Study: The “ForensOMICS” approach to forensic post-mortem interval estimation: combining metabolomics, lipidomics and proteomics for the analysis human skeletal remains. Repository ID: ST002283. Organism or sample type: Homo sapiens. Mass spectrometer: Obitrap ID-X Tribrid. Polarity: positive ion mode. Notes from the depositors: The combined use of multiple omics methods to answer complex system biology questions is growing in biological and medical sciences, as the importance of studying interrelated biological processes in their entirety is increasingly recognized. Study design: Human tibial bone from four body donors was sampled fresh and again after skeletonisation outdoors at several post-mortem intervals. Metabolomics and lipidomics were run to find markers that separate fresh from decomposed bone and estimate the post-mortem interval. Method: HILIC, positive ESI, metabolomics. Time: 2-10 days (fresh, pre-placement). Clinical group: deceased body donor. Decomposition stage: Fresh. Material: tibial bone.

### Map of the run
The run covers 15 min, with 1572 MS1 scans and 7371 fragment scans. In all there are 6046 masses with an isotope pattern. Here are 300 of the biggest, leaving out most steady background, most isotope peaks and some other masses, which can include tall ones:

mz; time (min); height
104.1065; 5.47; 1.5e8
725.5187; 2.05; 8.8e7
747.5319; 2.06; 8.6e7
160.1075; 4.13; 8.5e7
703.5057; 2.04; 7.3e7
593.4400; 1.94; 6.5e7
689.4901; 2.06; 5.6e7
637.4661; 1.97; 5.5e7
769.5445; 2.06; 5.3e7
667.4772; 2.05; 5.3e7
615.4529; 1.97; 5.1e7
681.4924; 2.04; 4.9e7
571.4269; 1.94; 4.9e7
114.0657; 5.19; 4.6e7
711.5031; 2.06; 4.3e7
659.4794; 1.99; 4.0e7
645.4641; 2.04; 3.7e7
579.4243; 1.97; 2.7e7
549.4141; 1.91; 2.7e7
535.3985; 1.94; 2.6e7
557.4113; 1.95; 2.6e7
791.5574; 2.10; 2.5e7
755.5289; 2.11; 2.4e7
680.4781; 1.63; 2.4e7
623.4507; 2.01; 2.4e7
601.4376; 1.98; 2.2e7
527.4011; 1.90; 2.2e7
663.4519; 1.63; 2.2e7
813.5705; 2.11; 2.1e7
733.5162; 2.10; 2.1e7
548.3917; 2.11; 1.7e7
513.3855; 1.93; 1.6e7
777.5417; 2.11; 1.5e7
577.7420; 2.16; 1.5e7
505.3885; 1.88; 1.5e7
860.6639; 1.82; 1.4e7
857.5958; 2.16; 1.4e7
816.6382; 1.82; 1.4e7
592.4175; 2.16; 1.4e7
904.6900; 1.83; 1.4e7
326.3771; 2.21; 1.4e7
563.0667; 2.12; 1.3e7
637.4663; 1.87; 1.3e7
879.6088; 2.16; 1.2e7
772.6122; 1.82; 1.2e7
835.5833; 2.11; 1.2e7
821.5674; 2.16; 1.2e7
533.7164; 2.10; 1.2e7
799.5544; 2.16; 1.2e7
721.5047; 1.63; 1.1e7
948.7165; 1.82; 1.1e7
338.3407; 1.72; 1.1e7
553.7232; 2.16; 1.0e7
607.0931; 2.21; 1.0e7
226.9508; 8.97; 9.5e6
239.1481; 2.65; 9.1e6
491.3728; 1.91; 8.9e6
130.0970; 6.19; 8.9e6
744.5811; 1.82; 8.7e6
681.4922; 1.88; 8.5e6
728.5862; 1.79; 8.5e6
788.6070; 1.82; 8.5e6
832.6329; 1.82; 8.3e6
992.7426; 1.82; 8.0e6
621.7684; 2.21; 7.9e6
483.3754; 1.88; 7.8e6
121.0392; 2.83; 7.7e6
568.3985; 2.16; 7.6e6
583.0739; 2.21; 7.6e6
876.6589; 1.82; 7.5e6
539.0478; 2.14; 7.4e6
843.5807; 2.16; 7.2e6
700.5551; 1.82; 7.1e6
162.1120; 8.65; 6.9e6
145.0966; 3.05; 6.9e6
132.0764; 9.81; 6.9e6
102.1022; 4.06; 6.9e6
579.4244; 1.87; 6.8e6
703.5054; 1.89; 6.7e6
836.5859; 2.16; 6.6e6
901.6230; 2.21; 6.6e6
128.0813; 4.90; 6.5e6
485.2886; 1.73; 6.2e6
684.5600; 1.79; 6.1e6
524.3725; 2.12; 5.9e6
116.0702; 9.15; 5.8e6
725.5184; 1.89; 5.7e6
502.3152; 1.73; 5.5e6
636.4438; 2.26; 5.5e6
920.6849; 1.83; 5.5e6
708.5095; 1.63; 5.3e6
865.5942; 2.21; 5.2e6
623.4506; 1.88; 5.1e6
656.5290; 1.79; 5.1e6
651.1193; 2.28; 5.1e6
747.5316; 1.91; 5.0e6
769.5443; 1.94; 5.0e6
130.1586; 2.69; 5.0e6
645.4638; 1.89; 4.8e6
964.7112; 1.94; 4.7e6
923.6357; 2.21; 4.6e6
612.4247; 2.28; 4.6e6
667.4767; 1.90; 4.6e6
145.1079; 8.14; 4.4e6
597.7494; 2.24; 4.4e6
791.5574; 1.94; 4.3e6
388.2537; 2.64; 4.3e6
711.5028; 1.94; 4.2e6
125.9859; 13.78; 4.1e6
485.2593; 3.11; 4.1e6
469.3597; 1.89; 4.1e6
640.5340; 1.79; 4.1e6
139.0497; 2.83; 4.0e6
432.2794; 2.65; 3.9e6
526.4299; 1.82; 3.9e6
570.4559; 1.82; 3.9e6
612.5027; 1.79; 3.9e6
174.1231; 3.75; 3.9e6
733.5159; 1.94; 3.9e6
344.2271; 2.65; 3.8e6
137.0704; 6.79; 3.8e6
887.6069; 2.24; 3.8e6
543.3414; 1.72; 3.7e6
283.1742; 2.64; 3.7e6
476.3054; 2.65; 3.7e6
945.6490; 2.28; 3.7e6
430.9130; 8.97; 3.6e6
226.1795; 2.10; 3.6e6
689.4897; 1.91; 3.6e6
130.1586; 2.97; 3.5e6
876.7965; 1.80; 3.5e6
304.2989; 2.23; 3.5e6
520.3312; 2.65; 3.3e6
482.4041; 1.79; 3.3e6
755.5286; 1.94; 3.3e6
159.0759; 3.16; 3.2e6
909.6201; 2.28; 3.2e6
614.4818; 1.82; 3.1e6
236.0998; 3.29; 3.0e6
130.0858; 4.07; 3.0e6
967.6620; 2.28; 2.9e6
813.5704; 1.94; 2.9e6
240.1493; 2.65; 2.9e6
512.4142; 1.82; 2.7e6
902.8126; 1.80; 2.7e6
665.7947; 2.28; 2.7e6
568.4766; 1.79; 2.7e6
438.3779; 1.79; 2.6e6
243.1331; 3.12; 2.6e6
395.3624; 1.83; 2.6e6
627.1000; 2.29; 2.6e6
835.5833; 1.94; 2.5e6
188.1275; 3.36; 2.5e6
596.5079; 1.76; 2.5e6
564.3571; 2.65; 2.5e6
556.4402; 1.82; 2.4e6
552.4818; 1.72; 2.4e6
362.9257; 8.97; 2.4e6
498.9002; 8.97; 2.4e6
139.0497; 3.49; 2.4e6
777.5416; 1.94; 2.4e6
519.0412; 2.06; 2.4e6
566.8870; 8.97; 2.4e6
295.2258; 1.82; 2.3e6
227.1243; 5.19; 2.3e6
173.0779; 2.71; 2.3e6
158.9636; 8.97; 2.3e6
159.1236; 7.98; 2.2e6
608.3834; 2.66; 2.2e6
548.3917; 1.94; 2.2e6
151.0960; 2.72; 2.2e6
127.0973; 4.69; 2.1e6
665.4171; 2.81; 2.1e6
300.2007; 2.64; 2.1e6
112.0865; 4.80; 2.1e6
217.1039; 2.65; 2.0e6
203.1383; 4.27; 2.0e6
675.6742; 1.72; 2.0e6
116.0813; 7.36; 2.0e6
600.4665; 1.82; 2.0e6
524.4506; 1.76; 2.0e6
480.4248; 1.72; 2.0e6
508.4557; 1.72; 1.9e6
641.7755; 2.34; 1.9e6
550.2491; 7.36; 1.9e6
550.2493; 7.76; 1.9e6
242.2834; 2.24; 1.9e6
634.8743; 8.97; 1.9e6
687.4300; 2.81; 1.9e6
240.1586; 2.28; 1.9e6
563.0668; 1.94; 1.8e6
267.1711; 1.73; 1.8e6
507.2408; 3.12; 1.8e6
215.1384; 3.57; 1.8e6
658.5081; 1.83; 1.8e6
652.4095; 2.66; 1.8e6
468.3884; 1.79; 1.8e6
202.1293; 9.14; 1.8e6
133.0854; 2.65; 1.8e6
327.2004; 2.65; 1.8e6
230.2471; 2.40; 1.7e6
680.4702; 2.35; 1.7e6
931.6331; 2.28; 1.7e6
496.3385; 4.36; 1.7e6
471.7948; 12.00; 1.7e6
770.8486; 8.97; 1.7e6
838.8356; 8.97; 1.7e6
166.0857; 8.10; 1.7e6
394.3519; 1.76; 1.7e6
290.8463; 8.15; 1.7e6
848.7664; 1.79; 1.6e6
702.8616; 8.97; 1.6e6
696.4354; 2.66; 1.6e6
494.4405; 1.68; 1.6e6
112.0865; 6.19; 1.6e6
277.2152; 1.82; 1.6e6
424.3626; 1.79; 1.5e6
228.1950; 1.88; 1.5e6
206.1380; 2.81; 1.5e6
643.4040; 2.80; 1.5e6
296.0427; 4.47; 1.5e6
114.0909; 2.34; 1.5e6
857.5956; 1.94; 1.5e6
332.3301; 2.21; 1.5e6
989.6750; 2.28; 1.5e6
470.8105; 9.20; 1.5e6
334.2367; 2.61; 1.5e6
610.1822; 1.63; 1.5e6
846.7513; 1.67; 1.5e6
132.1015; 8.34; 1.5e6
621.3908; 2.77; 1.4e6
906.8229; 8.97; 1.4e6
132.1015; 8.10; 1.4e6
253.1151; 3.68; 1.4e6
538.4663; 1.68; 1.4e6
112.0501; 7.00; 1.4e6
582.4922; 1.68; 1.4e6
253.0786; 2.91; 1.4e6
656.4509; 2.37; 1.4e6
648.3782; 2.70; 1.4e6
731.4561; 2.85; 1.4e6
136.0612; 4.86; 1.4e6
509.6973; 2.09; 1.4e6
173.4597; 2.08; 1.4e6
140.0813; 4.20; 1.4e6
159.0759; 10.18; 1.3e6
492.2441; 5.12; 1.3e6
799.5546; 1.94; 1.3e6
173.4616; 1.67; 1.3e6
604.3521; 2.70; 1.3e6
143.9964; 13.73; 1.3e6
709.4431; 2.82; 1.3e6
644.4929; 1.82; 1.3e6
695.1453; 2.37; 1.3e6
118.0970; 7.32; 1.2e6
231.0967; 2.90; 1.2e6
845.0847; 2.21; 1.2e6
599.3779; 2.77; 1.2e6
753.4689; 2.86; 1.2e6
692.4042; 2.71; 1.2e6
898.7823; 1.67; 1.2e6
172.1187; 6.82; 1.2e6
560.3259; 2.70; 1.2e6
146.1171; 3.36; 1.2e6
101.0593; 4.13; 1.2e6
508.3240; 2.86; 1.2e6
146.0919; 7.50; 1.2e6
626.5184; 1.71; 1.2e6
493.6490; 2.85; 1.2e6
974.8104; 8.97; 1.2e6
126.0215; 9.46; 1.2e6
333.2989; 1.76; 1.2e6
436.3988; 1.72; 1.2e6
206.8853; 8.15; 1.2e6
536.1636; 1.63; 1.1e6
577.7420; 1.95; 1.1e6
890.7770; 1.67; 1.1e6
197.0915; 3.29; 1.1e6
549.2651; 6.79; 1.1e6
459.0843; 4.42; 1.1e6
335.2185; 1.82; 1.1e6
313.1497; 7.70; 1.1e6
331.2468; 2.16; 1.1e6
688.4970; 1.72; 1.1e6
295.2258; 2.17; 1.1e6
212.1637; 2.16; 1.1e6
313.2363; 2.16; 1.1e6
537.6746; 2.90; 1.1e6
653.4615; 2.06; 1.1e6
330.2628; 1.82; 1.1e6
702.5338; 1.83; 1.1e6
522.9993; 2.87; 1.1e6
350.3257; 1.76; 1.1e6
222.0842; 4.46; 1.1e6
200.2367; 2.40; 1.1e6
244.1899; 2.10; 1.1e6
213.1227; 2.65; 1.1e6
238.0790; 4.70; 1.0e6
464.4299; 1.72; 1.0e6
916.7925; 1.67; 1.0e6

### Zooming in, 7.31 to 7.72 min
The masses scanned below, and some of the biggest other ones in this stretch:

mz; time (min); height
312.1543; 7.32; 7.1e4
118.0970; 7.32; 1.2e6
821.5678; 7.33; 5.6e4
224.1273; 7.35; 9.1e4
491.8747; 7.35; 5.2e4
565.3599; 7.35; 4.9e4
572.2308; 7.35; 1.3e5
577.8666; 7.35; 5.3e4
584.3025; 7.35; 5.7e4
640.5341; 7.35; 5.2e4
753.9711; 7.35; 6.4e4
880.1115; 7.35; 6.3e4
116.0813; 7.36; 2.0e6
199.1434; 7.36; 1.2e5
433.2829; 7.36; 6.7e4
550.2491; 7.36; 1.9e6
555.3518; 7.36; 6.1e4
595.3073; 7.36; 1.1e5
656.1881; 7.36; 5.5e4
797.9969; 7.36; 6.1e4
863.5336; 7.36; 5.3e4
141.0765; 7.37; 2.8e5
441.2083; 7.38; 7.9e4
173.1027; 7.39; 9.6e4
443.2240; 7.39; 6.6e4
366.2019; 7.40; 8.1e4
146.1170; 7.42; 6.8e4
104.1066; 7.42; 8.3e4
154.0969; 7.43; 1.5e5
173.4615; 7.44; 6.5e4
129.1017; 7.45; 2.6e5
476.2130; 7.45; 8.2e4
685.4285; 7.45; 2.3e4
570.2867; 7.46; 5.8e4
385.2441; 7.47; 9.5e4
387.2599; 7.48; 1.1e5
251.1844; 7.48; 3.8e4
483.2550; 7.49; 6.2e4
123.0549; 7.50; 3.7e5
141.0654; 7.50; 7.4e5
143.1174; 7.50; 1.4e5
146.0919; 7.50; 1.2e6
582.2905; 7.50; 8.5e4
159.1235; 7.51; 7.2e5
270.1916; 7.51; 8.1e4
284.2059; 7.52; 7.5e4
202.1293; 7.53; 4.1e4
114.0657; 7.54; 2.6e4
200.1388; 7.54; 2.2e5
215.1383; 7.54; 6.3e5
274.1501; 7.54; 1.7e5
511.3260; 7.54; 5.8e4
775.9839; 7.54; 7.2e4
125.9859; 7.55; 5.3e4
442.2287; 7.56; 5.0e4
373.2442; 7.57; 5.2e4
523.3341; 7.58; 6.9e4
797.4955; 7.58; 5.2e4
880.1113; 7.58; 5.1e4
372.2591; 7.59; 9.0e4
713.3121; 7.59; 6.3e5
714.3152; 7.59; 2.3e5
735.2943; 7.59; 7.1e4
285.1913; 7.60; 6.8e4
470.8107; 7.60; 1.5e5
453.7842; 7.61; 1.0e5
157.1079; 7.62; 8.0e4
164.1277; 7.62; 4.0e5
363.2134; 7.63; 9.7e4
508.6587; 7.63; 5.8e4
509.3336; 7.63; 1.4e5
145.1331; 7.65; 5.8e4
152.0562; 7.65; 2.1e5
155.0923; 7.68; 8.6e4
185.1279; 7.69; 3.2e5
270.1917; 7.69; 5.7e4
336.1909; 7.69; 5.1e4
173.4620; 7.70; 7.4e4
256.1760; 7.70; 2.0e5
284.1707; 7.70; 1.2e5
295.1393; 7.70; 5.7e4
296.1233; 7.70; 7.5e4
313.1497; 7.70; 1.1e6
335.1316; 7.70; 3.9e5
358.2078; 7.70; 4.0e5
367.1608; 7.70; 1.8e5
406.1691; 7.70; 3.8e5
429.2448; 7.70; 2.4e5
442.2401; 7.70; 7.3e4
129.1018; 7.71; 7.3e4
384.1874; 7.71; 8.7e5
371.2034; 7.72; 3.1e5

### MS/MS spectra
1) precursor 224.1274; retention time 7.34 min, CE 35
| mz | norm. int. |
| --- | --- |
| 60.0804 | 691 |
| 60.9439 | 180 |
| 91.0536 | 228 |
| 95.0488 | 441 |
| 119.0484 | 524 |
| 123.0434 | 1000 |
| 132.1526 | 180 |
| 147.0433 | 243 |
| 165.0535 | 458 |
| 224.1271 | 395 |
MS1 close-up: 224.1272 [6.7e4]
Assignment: Likely tyrosine betaine, C[N+](C)(C)C(Cc1ccc(O)cc1)C(=O)O (C12H18NO3, [M]+). (p = 0.74). Likely class: Carboxylic acids and derivatives.
Assigned peaks:
  224.1271 C12H18NO3+ precursor
  165.0535 C9H9O3+ (piece *C(Cc1ccc(O)cc1)C(=O)O)
  147.0433 C9H7O2+
  123.0434 C7H7O2+
  119.0484 C8H7O+
  95.0488 C6H7O+ (piece *c1ccc(O)cc1)
  91.0536 C7H7+ benzyl/tropylium
  60.0804 C3H10N+ protonated trimethylamine
Structure candidates for C12H18NO3 [M]+, most likely first:
  74% tyrosine betaine, C[N+](C)(C)C(Cc1ccc(O)cc1)C(=O)O
  26% not listed

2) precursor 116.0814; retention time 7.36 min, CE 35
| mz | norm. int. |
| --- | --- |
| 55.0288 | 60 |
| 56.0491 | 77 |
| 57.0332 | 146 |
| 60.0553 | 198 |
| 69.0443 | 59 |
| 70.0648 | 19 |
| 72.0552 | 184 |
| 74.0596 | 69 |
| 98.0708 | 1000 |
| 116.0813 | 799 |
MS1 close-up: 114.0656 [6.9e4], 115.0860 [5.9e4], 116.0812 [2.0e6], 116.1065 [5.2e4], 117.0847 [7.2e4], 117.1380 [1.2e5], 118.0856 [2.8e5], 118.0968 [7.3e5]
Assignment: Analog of 3-Guanidinopropionic acid (N=C(N)NCCC(=O)O); mass difference -15.9949, -O. So [M+H]+ of C4H9N3O. The scaffold is a hypothesis.
Assigned peaks:
  116.0813 C4H10N3O+ precursor
  98.0708 C4H8N3+ (loss of H2O)
  74.0596 C3H8NO+ (loss of CH2N2)
  57.0332 C3H5O+ (loss of CH5N3)
  56.0491 C3H6N+ (loss of CH4N2O)

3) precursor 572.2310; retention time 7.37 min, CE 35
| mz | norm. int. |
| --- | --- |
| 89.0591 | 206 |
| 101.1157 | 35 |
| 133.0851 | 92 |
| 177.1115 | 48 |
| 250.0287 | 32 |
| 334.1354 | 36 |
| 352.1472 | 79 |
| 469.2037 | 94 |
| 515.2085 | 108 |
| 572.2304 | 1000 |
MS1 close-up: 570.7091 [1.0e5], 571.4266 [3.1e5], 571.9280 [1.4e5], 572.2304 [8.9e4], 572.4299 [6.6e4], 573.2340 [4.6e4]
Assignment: C25H35N5NaO9+; most likely C25H35N5O9 as [M+Na]+. No structure assigned. This scan alone may not settle the call. (p = 0.84) The spectrum may be mixed.
Assigned peaks:
  572.2304 C25H35N5NaO9+ precursor
  515.2085 C23H32N4NaO8+ (loss of C2H3NO)
  469.2037 C22H30N4NaO6+
  334.1354 C14H21N3NaO5+
  250.0287 C6H8N3O8+
  177.1115 C8H17O4+
  133.0851 C6H13O3+
  89.0591 C4H9O2+

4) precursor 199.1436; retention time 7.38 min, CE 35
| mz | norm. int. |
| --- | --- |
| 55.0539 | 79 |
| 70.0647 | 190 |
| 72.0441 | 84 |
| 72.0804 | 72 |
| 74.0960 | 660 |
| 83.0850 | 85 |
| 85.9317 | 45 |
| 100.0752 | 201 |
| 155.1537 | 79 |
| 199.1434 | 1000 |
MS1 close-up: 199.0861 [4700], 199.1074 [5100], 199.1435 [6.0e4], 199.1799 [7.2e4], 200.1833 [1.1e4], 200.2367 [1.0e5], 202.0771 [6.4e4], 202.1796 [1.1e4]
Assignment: Ion formula C10H19N2O2+; adduct and structure open. (p = 0.98).
Assigned peaks:
  199.1434 C10H19N2O2+ precursor
  155.1537 C9H19N2+ (loss of CO2)
  100.0752 C5H10NO+ (loss of C5H9NO)
  83.0850 C6H11+
  74.0960 C4H12N+
  72.0804 C4H10N+
  72.0441 C3H6NO+
  70.0647 C4H8N+
  55.0539 C4H7+

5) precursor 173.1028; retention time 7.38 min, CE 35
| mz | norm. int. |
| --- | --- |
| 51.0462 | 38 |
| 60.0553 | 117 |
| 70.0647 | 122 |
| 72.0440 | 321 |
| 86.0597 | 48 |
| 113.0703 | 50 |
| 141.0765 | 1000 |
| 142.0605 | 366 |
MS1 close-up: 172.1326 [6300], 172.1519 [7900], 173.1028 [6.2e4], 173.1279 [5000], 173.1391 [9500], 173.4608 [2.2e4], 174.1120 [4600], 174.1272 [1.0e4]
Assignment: Ion formula C6H13N4O2+; adduct and structure open. (p = 0.99).
Assigned peaks:
  142.0605 C5H8N3O2+ (loss of CH5N)
  141.0765 C5H9N4O+ (loss of CH4O)
  113.0703 C5H9N2O+ (loss of CH4N2O)
  86.0597 C4H8NO+ (loss of C2H5N3O)
  72.0440 C3H6NO+
  70.0647 C4H8N+

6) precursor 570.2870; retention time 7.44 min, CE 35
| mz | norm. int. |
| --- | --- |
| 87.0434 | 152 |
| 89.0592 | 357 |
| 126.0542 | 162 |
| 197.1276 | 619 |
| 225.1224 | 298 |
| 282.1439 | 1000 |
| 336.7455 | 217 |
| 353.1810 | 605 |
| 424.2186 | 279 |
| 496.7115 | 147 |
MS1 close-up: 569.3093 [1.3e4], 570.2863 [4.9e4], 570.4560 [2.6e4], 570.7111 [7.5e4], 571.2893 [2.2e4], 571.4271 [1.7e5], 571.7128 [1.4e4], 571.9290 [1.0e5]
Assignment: No annotation. The spectrum may be mixed.

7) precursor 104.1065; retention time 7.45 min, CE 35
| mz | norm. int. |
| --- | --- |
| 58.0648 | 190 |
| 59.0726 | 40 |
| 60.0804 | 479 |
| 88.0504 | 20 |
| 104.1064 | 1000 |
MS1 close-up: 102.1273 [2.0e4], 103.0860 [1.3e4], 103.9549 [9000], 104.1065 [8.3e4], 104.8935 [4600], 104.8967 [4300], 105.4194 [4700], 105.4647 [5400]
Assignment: Tentatively Choline, C[N+](C)(C)CCO (C5H14NO, [M]+). (p = 0.58). Likely class: Organonitrogen compounds.
Assigned peaks:
  104.1064 C5H14NO+ precursor
  60.0804 C3H10N+ (loss of C2H4O)
  58.0648 C3H8N+ (loss of C2H6O)
Structure candidates for C5H14NO [M]+, most likely first:
  58% Choline, C[N+](C)(C)CCO
  42% not listed

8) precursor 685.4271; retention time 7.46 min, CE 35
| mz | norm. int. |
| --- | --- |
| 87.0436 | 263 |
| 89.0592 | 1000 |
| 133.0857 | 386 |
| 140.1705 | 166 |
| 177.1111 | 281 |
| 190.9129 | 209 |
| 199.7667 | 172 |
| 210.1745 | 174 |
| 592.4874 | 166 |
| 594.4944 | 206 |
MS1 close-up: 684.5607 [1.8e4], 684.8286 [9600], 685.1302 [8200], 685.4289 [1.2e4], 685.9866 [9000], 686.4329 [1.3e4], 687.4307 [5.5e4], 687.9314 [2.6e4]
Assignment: Unknown. The spectrum may be mixed.

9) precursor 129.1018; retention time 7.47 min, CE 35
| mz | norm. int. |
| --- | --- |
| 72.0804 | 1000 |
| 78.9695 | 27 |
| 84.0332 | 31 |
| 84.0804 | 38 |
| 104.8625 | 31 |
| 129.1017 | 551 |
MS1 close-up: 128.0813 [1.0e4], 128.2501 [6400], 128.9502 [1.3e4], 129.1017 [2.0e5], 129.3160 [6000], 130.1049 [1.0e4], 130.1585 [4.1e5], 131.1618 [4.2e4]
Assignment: Ion formula C6H13N2O+; adduct and structure open. (p = 0.99).
Assigned peaks:
  129.1017 C6H13N2O+ precursor
  72.0804 C4H10N+ (loss of C2H3NO)
Structure candidates for C6H12N2O [M+H]+, most likely first:
  14% 2-amino-1-pyrrolidin-1-ylethanone, NCC(=O)N1CCCC1
  86% not listed

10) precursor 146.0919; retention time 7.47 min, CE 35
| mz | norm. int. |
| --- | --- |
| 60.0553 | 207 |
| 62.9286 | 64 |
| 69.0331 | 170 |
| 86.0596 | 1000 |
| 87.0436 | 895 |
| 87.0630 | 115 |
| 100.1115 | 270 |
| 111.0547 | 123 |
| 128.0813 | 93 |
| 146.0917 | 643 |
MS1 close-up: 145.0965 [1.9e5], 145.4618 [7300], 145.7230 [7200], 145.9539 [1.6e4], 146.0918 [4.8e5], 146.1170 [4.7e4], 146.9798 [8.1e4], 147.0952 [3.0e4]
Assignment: C5H12N3O2+; most likely C5H11N3O2 as [M+H]+. No structure assigned. (p = 0.98).
Assigned peaks:
  146.0917 C5H12N3O2+ precursor
  128.0813 C5H10N3O+ (loss of H2O)
  111.0547 C5H7N2O+ (loss of H2O + NH3)
  87.0436 C4H7O2+ (loss of CH5N3)
  86.0596 C4H8NO+ (loss of CH4N2O)
  69.0331 C4H5O+ (loss of CH7N3O)

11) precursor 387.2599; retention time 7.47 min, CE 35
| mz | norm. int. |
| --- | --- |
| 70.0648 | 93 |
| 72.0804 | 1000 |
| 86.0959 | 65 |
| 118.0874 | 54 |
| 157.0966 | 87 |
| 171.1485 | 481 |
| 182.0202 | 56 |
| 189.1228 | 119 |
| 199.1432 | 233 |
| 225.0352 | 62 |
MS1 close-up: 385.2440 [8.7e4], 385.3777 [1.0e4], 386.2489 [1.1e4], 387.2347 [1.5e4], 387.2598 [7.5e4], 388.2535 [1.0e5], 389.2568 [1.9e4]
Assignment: C18H35N4O5+; most likely C18H34N4O5 as [M+H]+. No structure assigned. (p = 0.97).
Assigned peaks:
  199.1432 C10H19N2O2+
  189.1228 C8H17N2O3+
  171.1485 C9H19N2O+
  157.0966 C7H13N2O2+
  86.0959 C5H12N+
  72.0804 C4H10N+
  70.0648 C4H8N+
Structure candidates for C18H34N4O5 [M+H]+, most likely first:
  14% CC(NC(=O)C(NC(=O)C(NC(=O)C(N)C(C)C)C(C)C)C(C)C)C(=O)O (in silico)
  86% not listed

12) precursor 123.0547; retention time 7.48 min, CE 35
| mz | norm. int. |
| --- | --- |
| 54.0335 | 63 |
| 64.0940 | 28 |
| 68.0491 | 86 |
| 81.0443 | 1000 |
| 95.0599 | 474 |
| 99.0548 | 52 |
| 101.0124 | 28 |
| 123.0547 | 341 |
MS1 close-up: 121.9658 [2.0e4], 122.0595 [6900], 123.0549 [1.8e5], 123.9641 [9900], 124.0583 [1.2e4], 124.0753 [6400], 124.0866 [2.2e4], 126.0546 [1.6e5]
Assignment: Ion formula C6H7N2O+; adduct and structure open. (p = 1.00). Likely class: Azoles.
Assigned peaks:
  123.0547 C6H7N2O+ precursor
  95.0599 C5H7N2+ (loss of CO)
  81.0443 C4H5N2+ (loss of C2H2O)
  68.0491 C4H6N+ (loss of C2HNO)
  54.0335 C3H4N+ (loss of C3H3NO)

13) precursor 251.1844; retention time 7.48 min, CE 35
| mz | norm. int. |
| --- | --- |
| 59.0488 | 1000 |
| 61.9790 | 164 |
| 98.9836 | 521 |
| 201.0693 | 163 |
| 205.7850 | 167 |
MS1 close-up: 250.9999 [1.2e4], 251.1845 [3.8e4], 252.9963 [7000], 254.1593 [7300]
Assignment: Ion formula probably C12H27O5+. This scan alone may not settle the call. Much of the strong signal is not assigned to this ion.

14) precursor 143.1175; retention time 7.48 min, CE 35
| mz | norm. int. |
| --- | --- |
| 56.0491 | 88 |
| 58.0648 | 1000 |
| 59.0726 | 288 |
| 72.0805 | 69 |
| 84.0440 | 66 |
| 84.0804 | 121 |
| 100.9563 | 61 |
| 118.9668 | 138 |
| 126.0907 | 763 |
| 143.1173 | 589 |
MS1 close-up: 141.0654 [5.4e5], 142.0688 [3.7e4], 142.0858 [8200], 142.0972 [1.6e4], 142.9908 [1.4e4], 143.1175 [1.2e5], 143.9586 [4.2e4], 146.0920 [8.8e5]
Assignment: Ion formula C7H15N2O+; adduct and structure open. (p = 1.00).
Assigned peaks:
  143.1173 C7H15N2O+ precursor
  126.0907 C7H12NO+ (loss of NH3)
  84.0804 C5H10N+ (loss of C2H5NO)
  84.0440 C4H6NO+ (loss of C3H9N)
  72.0805 C4H10N+ (loss of C3H5NO)
  58.0648 C3H8N+ (loss of C4H7NO)
  56.0491 C3H6N+ (loss of C4H9NO)

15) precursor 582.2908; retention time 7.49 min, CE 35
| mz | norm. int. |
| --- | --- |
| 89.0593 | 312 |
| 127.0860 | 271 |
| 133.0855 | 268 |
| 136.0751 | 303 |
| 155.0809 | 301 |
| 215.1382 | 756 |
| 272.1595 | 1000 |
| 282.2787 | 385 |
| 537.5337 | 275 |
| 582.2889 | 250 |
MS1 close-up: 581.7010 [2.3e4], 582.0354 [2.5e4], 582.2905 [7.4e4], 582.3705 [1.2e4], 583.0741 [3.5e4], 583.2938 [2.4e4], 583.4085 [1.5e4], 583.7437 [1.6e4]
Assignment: C30H40N5O7+; most likely C30H39N5O7 as [M+H]+. No structure assigned. (p = 0.98). Likely class: Polypeptides.
Assigned peaks:
  582.2889 C30H40N5O7+ precursor
  272.1595 C12H22N3O4+
  215.1382 C10H19N2O3+
  155.0809 C7H11N2O2+
  136.0751 C8H10NO+
  127.0860 C6H11N2O+

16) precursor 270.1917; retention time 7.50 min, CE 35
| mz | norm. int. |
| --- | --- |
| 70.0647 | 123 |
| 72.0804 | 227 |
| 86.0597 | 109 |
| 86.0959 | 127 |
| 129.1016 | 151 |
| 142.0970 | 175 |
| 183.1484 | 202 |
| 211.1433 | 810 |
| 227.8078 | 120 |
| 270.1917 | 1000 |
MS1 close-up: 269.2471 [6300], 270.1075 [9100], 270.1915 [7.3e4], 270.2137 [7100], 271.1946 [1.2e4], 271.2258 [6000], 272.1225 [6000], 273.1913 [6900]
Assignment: Ion formula probably C12H24N5O2+. (p = 0.51).
Assigned peaks:
  270.1917 C12H24N5O2+ precursor
  211.1433 C11H19N2O2+ (loss of CH5N3)
  183.1484 C10H19N2O+ (loss of C2H5N3O)
  142.0970 C6H12N3O+
  129.1016 C6H13N2O+
  86.0959 C5H12N+
  86.0597 C4H8NO+
  72.0804 C4H10N+
  70.0647 C4H8N+
Structure candidates for C12H23N5O2 [M+H]+, most likely first:
  44% cyclo(L-Leu-Arg), CC(C)CC1NC(=O)C(CCCNC(=N)N)NC1=O
  56% not listed

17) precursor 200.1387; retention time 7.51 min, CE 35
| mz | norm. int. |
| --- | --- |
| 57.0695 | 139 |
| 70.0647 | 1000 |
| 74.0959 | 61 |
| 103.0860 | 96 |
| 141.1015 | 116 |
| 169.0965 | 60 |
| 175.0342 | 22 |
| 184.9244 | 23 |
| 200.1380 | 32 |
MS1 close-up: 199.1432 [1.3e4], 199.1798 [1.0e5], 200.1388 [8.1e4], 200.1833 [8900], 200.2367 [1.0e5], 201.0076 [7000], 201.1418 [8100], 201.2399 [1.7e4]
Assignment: C9H18N3O2+; most likely C9H17N3O2 as [M+H]+. No structure assigned. (p = 0.99).
Assigned peaks:
  200.1380 C9H18N3O2+ precursor
  169.0965 C8H13N2O2+ (loss of CH5N)
  141.1015 C7H13N2O+ (loss of C2H5NO)
  103.0860 C4H11N2O+ (loss of C5H7NO)
  74.0959 C4H12N+
  70.0647 C4H8N+
  57.0695 C4H9+
Structure candidates for C9H17N3O2 [M+H]+, most likely first:
  20% CNC(=O)C(C)NC(=O)C1CCCN1 (in silico)
  80% not listed

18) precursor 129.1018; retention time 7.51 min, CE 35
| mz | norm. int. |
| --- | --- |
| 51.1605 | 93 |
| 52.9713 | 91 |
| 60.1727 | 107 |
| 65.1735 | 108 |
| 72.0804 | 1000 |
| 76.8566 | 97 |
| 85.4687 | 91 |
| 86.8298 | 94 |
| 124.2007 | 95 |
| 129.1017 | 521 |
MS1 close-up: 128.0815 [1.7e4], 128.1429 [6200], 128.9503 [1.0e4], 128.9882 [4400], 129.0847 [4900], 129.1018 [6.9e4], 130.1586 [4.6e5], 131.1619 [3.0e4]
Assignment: C6H13N2O+; most likely C6H12N2O as [M+H]+. No structure assigned. This scan alone may not settle the call. (p = 0.92).
Assigned peaks:
  129.1017 C6H13N2O+ precursor
  72.0804 C4H10N+ (loss of C2H3NO)
Structure candidates for C6H12N2O [M+H]+, most likely first:
  29% 2-amino-1-pyrrolidin-1-ylethanone, NCC(=O)N1CCCC1
  71% not listed

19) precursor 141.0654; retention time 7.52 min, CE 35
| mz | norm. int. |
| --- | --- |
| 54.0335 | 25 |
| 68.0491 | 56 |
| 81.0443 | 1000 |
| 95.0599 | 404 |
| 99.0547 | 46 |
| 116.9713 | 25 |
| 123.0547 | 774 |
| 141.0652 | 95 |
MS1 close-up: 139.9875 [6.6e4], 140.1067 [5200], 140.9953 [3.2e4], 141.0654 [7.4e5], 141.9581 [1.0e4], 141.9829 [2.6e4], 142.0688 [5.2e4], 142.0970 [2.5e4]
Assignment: Tentatively imidazole propionate, O=C(O)CCc1c[nH]cn1 (C6H8N2O2, [M+H]+). (p = 0.53).
Assigned peaks:
  141.0652 C6H9N2O2+ precursor
  123.0547 C6H7N2O+ (loss of H2O)
  99.0547 C4H7N2O+ (loss of C2H2O)
  95.0599 C5H7N2+ (loss of CH2O2)
  81.0443 C4H5N2+ (loss of C2H4O2)
  68.0491 C4H6N+ (loss of C2H3NO2)
Structure candidates for C6H8N2O2 [M+H]+, most likely first:
  53% imidazole propionate, O=C(O)CCc1c[nH]cn1
  5% 2-(1,2-dihydropyrazin-2-yl)acetic acid, O=C(O)CC1C=NC=CN1
  42% not listed

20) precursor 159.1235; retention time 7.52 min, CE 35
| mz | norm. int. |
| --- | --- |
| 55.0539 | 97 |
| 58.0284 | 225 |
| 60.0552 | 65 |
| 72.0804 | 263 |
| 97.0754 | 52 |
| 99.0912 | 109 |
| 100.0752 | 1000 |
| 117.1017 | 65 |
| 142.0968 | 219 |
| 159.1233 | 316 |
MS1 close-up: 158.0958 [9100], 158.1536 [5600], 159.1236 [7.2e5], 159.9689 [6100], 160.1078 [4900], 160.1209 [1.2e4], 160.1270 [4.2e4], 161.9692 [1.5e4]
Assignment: Level 3: related to the [M+H]+ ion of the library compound, CCCCC(=O)NCCCCN=C(N)N, with -C4H8 (-56.0626 Da). Formula C6H14N4O, [M+H]+. The link is tentative.
Assigned peaks:
  159.1233 C6H15N4O+ precursor
  142.0968 C6H12N3O+ (loss of NH3)
  117.1017 C5H13N2O+ (loss of CH2N2)
  100.0752 C5H10NO+ (loss of CH5N3)
  99.0912 C5H11N2+ (loss of CH4N2O)
  97.0754 C5H9N2+ (loss of CH6N2O)
  72.0804 C4H10N+ (loss of C2H5N3O)
  58.0284 C2H4NO+

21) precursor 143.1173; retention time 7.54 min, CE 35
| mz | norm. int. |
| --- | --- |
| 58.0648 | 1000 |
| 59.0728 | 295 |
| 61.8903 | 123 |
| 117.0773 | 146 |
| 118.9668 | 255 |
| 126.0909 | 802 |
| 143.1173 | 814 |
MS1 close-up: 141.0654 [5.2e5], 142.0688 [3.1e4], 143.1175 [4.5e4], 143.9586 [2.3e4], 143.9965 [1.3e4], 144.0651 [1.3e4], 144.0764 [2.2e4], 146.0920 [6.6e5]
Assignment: Ion formula C7H15N2O+; adduct and structure open. (p = 1.00).
Assigned peaks:
  143.1173 C7H15N2O+ precursor
  126.0909 C7H12NO+ (loss of NH3)
  58.0648 C3H8N+ (loss of C4H7NO)

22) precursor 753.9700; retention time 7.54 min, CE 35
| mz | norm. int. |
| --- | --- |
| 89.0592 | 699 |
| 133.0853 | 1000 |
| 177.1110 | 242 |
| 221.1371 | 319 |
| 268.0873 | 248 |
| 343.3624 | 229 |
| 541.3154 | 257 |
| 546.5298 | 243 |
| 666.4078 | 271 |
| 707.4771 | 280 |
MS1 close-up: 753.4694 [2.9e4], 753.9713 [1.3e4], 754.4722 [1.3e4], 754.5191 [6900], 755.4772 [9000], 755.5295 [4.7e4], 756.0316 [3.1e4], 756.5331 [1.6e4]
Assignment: No confident match or formula. The spectrum may be mixed.

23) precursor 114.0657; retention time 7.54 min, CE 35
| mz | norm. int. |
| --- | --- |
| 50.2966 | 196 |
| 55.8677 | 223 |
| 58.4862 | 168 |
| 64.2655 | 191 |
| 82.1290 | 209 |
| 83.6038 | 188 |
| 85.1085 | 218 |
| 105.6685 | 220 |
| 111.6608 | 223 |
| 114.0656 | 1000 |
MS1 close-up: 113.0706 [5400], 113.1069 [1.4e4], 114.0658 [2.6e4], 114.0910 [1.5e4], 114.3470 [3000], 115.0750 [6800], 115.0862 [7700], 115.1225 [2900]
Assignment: Ion formula C4H8N3O+; adduct and structure open. This scan alone may not settle the call. Much of the strong signal is not assigned to this ion.

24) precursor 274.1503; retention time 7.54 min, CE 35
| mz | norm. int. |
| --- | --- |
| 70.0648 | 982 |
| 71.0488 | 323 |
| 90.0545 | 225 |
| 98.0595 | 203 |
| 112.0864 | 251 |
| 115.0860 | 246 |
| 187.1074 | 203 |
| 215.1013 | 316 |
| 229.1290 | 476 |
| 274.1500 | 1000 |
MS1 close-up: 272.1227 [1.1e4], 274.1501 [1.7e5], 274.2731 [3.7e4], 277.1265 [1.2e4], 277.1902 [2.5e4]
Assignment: C10H20N5O4+; most likely C10H19N5O4 as [M+H]+. No structure assigned. (p = 0.96). Likely class: Carboxylic acids and derivatives.
Assigned peaks:
  274.1500 C10H20N5O4+ precursor
  229.1290 C9H17N4O3+ (loss of CH3NO)
  215.1013 C9H15N2O4+ (loss of CH5N3)
  187.1074 C8H15N2O3+ (loss of C2H5N3O)
  115.0860 C5H11N2O+
  112.0864 C5H10N3+
  98.0595 C5H8NO+
  90.0545 C3H8NO2+
  71.0488 C4H7O+
  70.0648 C4H8N+

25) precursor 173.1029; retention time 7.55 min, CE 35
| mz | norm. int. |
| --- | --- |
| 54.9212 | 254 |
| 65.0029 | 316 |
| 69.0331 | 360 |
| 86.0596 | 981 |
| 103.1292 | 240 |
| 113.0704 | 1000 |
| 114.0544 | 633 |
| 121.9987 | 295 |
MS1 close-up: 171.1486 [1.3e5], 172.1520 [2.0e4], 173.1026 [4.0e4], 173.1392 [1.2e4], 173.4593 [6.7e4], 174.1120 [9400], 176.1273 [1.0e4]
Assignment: C6H13N4O2+; most likely C6H12N4O2 as [M+H]+. No structure assigned. (p = 0.94). Likely class: Carboxylic acids and derivatives.
Assigned peaks:
  114.0544 C5H8NO2+ (loss of CH5N3)
  113.0704 C5H9N2O+ (loss of CH4N2O)
  86.0596 C4H8NO+ (loss of C2H5N3O)
  69.0331 C4H5O+
Structure candidates for C6H12N4O2 [M+H]+, most likely first:
  14% N=C(N)NCCCC(=O)C(N)=O (in silico)
  86% not listed

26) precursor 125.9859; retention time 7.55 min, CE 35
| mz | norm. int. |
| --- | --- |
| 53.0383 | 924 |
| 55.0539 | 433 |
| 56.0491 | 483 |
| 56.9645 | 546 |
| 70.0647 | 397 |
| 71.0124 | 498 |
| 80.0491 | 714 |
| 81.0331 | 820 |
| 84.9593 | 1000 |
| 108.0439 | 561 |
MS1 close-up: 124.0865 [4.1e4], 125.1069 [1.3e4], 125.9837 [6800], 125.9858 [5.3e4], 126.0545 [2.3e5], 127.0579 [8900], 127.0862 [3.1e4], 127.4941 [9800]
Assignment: No confident match or formula. The spectrum may be mixed.

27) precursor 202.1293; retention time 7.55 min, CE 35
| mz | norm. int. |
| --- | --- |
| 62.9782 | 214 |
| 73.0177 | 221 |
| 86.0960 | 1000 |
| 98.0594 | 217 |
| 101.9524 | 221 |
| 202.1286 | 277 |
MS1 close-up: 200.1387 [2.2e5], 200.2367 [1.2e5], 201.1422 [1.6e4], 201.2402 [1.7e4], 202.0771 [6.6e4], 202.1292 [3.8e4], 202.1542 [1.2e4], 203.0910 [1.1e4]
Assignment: Unassigned. The spectrum may be mixed.

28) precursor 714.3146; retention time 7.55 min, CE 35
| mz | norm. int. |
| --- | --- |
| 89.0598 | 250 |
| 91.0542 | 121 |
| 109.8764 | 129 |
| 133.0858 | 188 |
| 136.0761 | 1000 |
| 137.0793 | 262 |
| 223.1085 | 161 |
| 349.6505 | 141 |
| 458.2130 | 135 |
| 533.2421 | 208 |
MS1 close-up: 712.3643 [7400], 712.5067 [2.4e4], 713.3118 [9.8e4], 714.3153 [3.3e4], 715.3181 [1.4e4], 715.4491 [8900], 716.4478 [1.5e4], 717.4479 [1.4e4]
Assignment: No annotation.

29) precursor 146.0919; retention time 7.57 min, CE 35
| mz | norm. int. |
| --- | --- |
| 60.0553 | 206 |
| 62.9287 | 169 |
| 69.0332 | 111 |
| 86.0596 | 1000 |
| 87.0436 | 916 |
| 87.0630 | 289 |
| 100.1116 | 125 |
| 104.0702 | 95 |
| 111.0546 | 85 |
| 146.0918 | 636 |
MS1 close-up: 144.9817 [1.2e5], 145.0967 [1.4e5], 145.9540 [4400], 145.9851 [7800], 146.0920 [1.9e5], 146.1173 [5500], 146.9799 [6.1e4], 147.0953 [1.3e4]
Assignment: C5H12N3O2+; most likely C5H11N3O2 as [M+H]+. No structure assigned. (p = 0.98).
Assigned peaks:
  146.0918 C5H12N3O2+ precursor
  111.0546 C5H7N2O+ (loss of H2O + NH3)
  104.0702 C4H10NO2+ (loss of CH2N2)
  87.0436 C4H7O2+ (loss of CH5N3)
  86.0596 C4H8NO+ (loss of CH4N2O)
  69.0332 C4H5O+ (loss of CH7N3O)
Structure candidates for C5H11N3O2 [M+H]+, most likely first:
  40% 4-guanidinobutanoic acid, NC(N)=NCCCC(=O)O
  9% 4-(hydrazinylmethylideneamino)butanoic acid, NN=CNCCCC(=O)O
  51% not listed

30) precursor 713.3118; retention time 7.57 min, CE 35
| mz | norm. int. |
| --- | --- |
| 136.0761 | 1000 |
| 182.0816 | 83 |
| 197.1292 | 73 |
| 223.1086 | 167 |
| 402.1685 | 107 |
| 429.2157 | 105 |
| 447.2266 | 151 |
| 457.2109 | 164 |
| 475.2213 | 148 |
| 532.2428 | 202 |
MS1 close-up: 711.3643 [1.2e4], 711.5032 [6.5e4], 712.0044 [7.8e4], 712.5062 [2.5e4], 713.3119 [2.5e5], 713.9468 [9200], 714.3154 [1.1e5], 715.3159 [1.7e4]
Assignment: Tentative formulas, best first: C42H47ClFN2O5+, score 0.33; C41H47FN2O6P+, score 0.33; C37H44F3N4O7+, score 0.33.

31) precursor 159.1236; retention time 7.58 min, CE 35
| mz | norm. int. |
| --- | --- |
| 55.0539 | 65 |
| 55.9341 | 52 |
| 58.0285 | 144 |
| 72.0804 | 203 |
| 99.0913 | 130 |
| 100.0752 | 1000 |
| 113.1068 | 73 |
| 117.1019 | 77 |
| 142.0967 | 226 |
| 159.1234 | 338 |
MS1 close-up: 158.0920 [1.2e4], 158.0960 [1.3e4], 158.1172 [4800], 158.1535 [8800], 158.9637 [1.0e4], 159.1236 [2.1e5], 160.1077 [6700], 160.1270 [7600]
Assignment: C6H15N4O+; most likely C6H14N4O as [M+H]+. No structure assigned. (p = 0.99). Likely class: Carboxylic acids and derivatives.
Assigned peaks:
  159.1234 C6H15N4O+ precursor
  142.0967 C6H12N3O+ (loss of NH3)
  117.1019 C5H13N2O+ (loss of CH2N2)
  100.0752 C5H10NO+ (loss of CH5N3)
  99.0913 C5H11N2+ (loss of CH4N2O)
  72.0804 C4H10N+ (loss of C2H5N3O)
  58.0285 C2H4NO+
  55.0539 C4H7+
Structure candidates for C6H14N4O [M+H]+, most likely first:
  16% N-[4-(diaminomethylideneamino)butyl]formamide, N=C(N)NCCCCNC=O (in silico)
  3% N=COCCCCNC(=N)N (in silico)
  81% not listed

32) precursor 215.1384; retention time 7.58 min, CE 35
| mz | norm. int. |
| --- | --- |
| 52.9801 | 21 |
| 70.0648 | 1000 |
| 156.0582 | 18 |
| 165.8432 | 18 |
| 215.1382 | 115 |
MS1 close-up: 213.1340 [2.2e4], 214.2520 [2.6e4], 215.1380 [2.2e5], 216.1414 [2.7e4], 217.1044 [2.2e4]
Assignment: Ion formula C10H19N2O3+; adduct and structure open. (p = 0.92).
Assigned peaks:
  215.1382 C10H19N2O3+ precursor
  70.0648 C4H8N+

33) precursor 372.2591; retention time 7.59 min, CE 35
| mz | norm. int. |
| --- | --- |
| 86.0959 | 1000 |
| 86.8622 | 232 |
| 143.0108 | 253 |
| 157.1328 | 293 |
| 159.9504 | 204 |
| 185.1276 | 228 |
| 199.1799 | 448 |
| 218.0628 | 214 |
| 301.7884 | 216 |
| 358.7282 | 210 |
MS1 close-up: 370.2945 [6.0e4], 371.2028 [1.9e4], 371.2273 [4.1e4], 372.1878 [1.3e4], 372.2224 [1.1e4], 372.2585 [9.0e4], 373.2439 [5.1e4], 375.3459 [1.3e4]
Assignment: Ion formula probably C17H34N5O4+. (p = 0.63).
Assigned peaks:
  199.1799 C11H23N2O+
  185.1276 C9H17N2O2+
  157.1328 C8H17N2O+
  86.0959 C5H12N+
Structure candidates for C17H33N5O4 [M+H]+, most likely first:
  14% CCC(C)C(N)C(=O)NC(CC(C)C)C(=O)NC(C)C(=O)NCC(N)=O (in silico)
  86% not listed

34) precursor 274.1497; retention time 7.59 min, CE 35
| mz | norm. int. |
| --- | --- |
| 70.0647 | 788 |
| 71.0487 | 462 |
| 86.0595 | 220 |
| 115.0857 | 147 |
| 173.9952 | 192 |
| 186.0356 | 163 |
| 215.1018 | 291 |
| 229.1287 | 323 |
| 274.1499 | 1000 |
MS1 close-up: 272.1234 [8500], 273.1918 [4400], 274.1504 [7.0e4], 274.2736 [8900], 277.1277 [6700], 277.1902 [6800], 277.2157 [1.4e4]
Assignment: C10H20N5O4+; most likely C10H19N5O4 as [M+H]+. No structure assigned. (p = 0.90).
Assigned peaks:
  274.1499 C10H20N5O4+ precursor
  229.1287 C9H17N4O3+ (loss of CH3NO)
  215.1018 C9H15N2O4+ (loss of CH5N3)
  115.0857 C5H11N2O+
  86.0595 C4H8NO+
  71.0487 C4H7O+
  70.0647 C4H8N+

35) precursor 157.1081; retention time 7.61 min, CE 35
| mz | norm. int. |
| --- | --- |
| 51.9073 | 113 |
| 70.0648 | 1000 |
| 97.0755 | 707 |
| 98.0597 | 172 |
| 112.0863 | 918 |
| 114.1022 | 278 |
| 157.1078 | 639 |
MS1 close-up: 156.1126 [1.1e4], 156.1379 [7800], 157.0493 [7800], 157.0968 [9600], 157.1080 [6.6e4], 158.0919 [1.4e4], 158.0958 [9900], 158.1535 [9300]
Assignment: Ion formula C6H13N4O+; adduct and structure open. (p = 1.00). Likely class: Carboxylic acids and derivatives.
Assigned peaks:
  157.1078 C6H13N4O+ precursor
  114.1022 C5H12N3+ (loss of HNCO)
  112.0863 C5H10N3+ (loss of CH3NO)
  98.0597 C5H8NO+ (loss of CH5N3)
  97.0755 C5H9N2+ (loss of CH4N2O)
  70.0648 C4H8N+ (loss of C2H5N3O)

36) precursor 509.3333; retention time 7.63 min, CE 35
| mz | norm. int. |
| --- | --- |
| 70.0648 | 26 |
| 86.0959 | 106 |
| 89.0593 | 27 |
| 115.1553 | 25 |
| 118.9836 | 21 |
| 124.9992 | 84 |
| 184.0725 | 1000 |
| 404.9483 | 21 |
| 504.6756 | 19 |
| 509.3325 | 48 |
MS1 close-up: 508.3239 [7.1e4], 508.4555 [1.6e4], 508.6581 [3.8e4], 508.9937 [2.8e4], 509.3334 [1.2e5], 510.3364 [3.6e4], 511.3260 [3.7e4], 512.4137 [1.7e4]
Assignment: Ion formula C24H50N2O7P+; adduct and structure open. (p = 0.95).
Assigned peaks:
  509.3325 C24H50N2O7P+ precursor
  184.0725 C5H15NO4P+
  124.9992 C2H6O4P+
  86.0959 C5H12N+
Structure candidates for C24H49N2O7P [M+H]+, most likely first:
  14% CCCCCCCCCCCCCCCC(=O)NC(COP(=O)([O-])OCC[N+](C)(C)C)C(=O)O
  86% not listed

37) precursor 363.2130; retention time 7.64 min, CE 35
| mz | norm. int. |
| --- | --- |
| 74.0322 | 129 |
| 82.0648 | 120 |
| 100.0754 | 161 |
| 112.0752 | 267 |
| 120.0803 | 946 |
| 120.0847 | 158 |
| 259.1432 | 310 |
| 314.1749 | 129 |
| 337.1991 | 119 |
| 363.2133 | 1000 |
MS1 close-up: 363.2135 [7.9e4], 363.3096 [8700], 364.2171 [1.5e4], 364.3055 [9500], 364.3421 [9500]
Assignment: C17H27N6O3+; most likely C17H26N6O3 as [M+H]+. No structure assigned. This scan alone may not settle the call. (p = 0.89).
Assigned peaks:
  363.2133 C17H27N6O3+ precursor
  259.1432 C15H19N2O2+
  120.0803 C8H10N+
  112.0752 C6H10NO+
  100.0754 C5H10NO+
  82.0648 C5H8N+
Structure candidates for C17H26N6O3 [M+H]+, most likely first:
  16% NC(=O)C(Cc1ccccc1)NC(=O)CNC(=O)CCCCN=C(N)N (in silico)
  84% not listed

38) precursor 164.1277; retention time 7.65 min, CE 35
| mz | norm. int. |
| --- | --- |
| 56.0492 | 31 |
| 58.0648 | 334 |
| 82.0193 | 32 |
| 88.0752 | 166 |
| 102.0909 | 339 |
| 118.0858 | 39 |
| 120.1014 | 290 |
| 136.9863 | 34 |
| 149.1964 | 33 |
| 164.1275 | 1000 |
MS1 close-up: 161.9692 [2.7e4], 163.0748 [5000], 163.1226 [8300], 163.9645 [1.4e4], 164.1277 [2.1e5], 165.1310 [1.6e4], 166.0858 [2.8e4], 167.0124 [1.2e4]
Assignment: Ion formula C7H18NO3+; adduct and structure open. (p = 1.00).
Assigned peaks:
  164.1275 C7H18NO3+ precursor
  120.1014 C5H14NO2+ (loss of C2H4O)
  118.0858 C5H12NO2+ (loss of C2H6O)
  102.0909 C5H12NO+ (loss of C2H6O2)
  88.0752 C4H10NO+ (loss of C3H8O2)
  58.0648 C3H8N+
  56.0492 C3H6N+

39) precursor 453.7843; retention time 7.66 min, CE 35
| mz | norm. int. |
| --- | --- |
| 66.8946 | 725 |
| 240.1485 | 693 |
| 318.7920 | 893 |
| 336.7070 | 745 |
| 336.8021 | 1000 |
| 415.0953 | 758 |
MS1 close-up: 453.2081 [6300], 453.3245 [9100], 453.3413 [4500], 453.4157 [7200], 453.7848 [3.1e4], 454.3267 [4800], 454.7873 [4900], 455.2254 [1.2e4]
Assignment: Likely inorganic or metal-containing ion. (p = 0.65) The spectrum may be mixed.

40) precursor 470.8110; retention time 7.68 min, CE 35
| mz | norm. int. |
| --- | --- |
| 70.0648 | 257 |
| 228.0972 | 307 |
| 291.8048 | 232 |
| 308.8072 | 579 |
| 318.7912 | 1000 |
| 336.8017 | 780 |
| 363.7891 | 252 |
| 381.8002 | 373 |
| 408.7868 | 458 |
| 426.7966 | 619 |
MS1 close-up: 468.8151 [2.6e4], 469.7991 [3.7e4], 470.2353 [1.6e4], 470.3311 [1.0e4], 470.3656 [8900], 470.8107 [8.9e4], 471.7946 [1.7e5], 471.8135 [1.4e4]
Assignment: Likely inorganic or metal-containing ion. (p = 0.65)

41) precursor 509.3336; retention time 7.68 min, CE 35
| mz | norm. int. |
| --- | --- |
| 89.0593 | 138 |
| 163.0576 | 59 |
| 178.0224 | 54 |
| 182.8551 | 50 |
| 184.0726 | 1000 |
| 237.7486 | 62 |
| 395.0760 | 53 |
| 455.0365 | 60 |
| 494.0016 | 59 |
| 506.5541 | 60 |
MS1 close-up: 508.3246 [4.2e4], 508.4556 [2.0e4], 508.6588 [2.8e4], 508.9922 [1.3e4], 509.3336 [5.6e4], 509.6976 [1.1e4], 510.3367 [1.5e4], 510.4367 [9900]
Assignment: [M+H]+ of C24H49N2O7P; a weak lead is CCCCCCCCCCCCCCCC(=O)NC(COP(=O)([O-])OCC[N+](C)(C)C)C(=O)O or something close to it. (p = 0.57).
Assigned peaks:
  184.0726 C5H15NO4P+

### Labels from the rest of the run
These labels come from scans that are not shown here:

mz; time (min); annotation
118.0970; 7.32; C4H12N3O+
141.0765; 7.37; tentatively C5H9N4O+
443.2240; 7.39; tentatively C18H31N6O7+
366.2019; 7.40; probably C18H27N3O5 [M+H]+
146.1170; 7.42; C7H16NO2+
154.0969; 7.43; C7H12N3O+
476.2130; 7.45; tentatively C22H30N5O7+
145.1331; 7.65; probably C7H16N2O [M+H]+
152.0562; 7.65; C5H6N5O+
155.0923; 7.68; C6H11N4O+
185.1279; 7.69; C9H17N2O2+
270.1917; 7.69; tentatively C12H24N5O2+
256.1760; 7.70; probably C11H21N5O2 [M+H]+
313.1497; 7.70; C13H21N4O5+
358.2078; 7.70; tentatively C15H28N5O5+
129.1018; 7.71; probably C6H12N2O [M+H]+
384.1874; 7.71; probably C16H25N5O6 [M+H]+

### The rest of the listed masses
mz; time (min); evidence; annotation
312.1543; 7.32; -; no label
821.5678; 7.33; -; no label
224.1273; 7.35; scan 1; likely tyrosine betaine, C12H18NO3 [M]+
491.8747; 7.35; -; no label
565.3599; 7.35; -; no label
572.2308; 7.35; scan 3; probably C25H35N5O9 [M+Na]+ (the spectrum may be mixed)
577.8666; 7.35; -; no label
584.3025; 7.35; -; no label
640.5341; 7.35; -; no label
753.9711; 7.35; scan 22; no label
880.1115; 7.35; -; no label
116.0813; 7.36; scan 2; probably C4H9N3O [M+H]+
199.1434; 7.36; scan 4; C10H19N2O2+
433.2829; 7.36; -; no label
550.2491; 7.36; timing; probably [M+H]+ of the molecule that gives 572.2308 (C25H35N5O9)
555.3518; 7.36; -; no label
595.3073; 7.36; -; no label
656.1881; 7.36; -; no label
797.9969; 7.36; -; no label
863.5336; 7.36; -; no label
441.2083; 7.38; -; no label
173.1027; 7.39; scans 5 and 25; probably C6H12N4O2 [M+H]+
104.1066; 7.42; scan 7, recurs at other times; tentatively Choline, C5H14NO [M]+ (perhaps background, or a peak's tail)
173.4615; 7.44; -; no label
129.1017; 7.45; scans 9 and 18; probably C6H12N2O [M+H]+
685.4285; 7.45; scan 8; no label
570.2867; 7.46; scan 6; no label
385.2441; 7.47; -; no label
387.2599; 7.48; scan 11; probably C18H34N4O5 [M+H]+
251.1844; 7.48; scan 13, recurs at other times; tentatively C12H27O5+ (the spectrum may be mixed) (perhaps background, or a peak's tail)
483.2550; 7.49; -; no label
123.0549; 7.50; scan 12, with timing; probably [M+H-H2O]+ of the molecule that gives 141.0654 (tentatively imidazole propionate)
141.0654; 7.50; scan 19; tentatively imidazole propionate, C6H8N2O2 [M+H]+
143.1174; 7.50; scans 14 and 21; C7H15N2O+
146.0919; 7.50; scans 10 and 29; probably C5H11N3O2 [M+H]+
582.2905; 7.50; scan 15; probably C30H39N5O7 [M+H]+
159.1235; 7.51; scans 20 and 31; probably C6H14N4O [M+H]+
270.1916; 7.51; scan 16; tentatively C12H24N5O2+
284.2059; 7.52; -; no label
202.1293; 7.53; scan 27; no label
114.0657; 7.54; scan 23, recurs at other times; probably C4H8N3O+ (the spectrum may be mixed) (perhaps background, or a peak's tail)
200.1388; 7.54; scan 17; probably C9H17N3O2 [M+H]+
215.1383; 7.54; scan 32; C10H19N2O3+
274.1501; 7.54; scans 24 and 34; probably C10H19N5O4 [M+H]+
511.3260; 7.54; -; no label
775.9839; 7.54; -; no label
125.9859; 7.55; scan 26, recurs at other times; no label (perhaps background, or a peak's tail)
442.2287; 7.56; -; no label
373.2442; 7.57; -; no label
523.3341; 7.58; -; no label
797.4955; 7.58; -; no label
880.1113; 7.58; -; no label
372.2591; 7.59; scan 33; tentatively C17H34N5O4+
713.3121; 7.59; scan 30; no label
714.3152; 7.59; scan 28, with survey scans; probably an isotope peak of 713.3121
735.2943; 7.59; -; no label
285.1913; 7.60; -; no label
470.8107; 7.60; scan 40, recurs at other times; probably an inorganic or metal-containing ion (perhaps background, or a peak's tail)
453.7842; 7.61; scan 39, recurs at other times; probably an inorganic or metal-containing ion (perhaps background, or a peak's tail)
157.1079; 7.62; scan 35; C6H13N4O+
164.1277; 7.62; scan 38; C7H18NO3+
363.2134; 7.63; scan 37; probably C17H26N6O3 [M+H]+
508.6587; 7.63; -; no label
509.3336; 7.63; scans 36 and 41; tentatively CCCCCCCCCCCCCCCC(=O)NC(COP(=O)([O-])OCC[N+](C)(C)C)C(=O)O or an isomer, C24H49N2O7P [M+H]+
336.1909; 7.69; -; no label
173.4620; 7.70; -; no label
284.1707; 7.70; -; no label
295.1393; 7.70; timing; probably [M+H-H2O]+ of the molecule that gives 313.1497 (C13H20N4O5)
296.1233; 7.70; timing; probably [M+H-NH3]+ of the molecule that gives 313.1497 (C13H20N4O5)
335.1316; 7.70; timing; probably [M+Na]+ of the molecule that gives 313.1497 (C13H20N4O5)
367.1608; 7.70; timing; probably [M+H-NH3]+ of the molecule that gives 384.1874 (C16H25N5O6)
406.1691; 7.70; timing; probably [M+Na]+ of the molecule that gives 384.1874 (C16H25N5O6)
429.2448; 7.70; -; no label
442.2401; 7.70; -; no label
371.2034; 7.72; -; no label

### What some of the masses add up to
- At 7.35 min, 2 masses probably come from one molecule, C25H35N5O9: 572.2308 [M+Na]+ and 550.2491 [M+H]+.
- At 7.50 min, 2 masses probably come from one molecule, tentatively imidazole propionate (C6H8N2O2): 141.0654 [M+H]+ and 123.0549 [M+H-H2O]+.
- At 7.70 min, 4 masses probably come from one molecule, C13H20N4O5: 313.1497 [M+H]+, 335.1316 [M+Na]+, 295.1393 [M+H-H2O]+ and 296.1233 [M+H-NH3]+.
- At 7.71 min, 3 masses probably come from one molecule, C16H25N5O6: 384.1874 [M+H]+, 406.1691 [M+Na]+ and 367.1608 [M+H-NH3]+.